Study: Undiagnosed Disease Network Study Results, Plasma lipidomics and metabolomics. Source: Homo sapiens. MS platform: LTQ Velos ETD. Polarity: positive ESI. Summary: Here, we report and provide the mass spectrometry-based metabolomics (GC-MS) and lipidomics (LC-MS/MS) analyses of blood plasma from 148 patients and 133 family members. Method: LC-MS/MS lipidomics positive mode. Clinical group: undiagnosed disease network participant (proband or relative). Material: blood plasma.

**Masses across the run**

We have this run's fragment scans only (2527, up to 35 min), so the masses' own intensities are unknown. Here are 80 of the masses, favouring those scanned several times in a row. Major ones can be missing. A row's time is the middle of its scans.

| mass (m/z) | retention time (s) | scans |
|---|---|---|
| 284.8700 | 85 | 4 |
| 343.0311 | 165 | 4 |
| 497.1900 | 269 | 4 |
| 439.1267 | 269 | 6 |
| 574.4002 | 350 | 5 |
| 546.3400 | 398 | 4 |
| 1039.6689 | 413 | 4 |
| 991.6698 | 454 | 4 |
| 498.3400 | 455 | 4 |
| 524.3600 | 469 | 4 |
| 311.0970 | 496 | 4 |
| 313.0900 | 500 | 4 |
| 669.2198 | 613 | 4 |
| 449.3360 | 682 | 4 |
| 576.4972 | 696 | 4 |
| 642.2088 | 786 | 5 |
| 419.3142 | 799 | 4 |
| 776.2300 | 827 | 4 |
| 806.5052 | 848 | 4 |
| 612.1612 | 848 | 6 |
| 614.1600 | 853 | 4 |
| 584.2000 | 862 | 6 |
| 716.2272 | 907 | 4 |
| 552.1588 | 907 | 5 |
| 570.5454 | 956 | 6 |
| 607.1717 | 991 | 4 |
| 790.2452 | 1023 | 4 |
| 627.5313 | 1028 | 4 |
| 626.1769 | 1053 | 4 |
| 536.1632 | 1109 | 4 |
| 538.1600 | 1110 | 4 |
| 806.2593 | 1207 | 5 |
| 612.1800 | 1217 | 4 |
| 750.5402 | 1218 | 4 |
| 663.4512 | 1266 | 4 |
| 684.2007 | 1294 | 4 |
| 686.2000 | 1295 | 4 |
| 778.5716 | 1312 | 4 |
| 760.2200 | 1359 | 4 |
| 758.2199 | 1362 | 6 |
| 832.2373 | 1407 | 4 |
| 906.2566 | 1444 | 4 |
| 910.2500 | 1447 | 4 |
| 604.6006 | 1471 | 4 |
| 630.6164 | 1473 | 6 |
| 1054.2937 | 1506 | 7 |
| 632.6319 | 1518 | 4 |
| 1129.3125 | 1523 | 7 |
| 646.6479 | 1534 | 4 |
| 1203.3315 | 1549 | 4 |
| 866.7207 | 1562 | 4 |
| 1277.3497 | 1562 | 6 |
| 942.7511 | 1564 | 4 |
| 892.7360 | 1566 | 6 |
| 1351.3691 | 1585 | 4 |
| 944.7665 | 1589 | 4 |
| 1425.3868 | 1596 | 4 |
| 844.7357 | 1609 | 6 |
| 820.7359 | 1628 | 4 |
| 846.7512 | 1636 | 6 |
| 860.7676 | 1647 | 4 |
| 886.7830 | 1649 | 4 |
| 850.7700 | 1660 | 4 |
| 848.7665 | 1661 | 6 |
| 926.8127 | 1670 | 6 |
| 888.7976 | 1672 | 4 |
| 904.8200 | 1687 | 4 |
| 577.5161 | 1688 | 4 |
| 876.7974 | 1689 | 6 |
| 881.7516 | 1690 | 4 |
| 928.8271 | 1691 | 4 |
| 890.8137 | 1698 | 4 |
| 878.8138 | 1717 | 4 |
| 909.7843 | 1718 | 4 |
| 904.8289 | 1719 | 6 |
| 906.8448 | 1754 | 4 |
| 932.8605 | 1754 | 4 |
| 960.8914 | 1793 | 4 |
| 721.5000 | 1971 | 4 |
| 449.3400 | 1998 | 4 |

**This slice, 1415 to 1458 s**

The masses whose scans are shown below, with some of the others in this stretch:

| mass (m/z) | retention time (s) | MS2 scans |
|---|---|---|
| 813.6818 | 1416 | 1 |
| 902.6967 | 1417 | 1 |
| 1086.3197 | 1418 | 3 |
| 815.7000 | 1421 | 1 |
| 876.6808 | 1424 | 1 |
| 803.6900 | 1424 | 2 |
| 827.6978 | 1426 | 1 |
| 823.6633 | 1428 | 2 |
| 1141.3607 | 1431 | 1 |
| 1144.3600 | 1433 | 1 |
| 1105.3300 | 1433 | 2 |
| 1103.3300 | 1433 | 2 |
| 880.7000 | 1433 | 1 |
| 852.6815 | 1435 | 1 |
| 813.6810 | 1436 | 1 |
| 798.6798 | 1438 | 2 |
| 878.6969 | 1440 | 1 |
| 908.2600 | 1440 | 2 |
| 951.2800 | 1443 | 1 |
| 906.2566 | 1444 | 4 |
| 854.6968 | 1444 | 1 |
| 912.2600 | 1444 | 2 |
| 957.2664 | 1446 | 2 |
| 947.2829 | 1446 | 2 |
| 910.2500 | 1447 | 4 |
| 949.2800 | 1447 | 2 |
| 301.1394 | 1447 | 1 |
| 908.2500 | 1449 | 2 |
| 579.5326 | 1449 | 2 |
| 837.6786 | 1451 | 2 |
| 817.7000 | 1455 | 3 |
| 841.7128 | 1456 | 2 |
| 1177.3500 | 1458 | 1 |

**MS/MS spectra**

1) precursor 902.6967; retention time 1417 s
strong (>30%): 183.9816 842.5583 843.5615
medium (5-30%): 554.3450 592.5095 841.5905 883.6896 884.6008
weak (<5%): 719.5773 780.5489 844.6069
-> Ion formula probably C54H97NO7P+. A better scan would help confirm this. Some main peaks are unassigned, so the spectrum may be mixed.

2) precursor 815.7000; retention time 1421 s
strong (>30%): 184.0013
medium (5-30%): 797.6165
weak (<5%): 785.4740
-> The ion is C47H96N2O6P+. A better scan would help confirm this.

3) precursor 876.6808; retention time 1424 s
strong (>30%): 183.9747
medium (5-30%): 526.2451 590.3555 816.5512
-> Ion formula probably C52H95NO7P+. A better scan would help confirm this. Some main peaks are unassigned, so the spectrum may be mixed.

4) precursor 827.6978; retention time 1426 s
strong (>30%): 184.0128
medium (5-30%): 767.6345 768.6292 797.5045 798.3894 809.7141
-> A weak lead: SM 43:2;O2, C48H95N2O6P, [M+H]+. A better scan would help confirm this.

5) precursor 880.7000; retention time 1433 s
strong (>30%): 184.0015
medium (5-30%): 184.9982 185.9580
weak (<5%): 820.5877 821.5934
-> Ion formula probably C52H97NO7P+. The selected precursor is its M+2 isotope peak.

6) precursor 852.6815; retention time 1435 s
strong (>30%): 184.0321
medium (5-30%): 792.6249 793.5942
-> Ion formula probably C50H95NO7P+. A better scan would help confirm this.

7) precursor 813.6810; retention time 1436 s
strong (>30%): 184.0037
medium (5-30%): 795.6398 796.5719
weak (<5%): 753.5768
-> Probably SM 42:2;O2, C47H93N2O6P, as [M+H]+. A better scan would help confirm this.

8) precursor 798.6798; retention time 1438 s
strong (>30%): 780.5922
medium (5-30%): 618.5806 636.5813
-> The ion is C47H92NO8+. A better scan would help confirm this.

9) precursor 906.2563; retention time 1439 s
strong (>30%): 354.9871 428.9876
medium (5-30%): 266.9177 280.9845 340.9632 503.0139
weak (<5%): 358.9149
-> Likely siloxane background ion. A better scan would help confirm this.

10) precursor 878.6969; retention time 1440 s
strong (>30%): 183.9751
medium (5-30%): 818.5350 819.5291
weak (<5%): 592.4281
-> Ion formula probably C52H97NO7P+. A better scan would help confirm this.

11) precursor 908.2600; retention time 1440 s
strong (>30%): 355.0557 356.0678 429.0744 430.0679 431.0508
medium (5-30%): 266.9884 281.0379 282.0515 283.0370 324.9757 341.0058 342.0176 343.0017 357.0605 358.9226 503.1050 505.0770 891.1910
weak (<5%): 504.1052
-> Likely siloxane background ion. A better scan would help confirm this.

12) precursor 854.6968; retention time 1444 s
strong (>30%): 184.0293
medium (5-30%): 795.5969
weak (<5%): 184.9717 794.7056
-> Ion formula probably C50H97NO7P+. A better scan would help confirm this.

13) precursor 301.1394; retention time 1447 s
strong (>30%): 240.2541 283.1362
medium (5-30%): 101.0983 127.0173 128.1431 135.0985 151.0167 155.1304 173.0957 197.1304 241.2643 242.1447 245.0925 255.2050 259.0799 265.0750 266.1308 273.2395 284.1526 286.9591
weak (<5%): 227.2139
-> The ion is C16H22NaO4+. Another ion of the same compound would help confirm this.

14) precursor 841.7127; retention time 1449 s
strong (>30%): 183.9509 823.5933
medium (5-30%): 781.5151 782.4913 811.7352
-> Ion formula probably C49H98N2O6P+. A better scan would help confirm this. Some main peaks are unassigned, so the spectrum may be mixed.

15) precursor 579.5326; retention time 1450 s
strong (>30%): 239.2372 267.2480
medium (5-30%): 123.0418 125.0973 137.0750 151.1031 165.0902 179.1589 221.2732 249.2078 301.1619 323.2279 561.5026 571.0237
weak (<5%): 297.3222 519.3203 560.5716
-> The ion is C37H71O4+. A better scan would help confirm this.

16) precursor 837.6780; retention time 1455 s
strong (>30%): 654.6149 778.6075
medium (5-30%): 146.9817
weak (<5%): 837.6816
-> Fragments: 778.6075 C44H86NNaO6P+, 146.9817 C2H5NaO4P+. Probably SM 42:1;O2, C47H95N2O6P, as [M+Na]+.

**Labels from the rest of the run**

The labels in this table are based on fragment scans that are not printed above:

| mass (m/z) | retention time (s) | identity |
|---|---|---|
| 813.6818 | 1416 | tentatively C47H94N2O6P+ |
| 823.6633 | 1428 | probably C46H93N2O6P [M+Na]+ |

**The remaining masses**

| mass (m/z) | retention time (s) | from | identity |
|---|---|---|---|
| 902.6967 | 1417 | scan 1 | tentatively C54H97NO7P+ (the spectrum may be mixed) |
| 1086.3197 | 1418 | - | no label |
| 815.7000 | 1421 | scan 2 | probably C47H96N2O6P+ |
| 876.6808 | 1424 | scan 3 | tentatively C52H95NO7P+ (the spectrum may be mixed) |
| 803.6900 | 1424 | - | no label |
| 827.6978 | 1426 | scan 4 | tentatively SM 43:2;O2, C48H95N2O6P [M+H]+ |
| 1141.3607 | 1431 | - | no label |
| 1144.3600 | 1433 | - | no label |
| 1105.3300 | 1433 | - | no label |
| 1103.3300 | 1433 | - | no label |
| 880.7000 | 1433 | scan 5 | perhaps an isotope peak of C52H97NO7P+ |
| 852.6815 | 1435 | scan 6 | tentatively C50H95NO7P+ |
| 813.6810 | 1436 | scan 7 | likely SM 42:2;O2, C47H93N2O6P [M+H]+ |
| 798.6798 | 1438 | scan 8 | probably C47H92NO8+ |
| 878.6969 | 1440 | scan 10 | tentatively C52H97NO7P+ |
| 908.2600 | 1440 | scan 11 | probably a siloxane background ion |
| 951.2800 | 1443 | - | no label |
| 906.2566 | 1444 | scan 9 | probably a siloxane background ion |
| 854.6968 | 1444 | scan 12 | tentatively C50H97NO7P+ |
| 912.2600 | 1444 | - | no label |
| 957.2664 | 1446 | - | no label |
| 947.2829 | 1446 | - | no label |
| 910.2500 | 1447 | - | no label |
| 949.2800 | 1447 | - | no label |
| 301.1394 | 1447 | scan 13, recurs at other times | probably C16H22NaO4+ (perhaps background, or a peak's tail) |
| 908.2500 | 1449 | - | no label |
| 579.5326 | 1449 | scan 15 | probably C37H71O4+ |
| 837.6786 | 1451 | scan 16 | likely SM 42:1;O2, C47H95N2O6P [M+Na]+ |
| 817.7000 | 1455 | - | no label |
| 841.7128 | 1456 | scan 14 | tentatively C49H98N2O6P+ (the spectrum may be mixed) |
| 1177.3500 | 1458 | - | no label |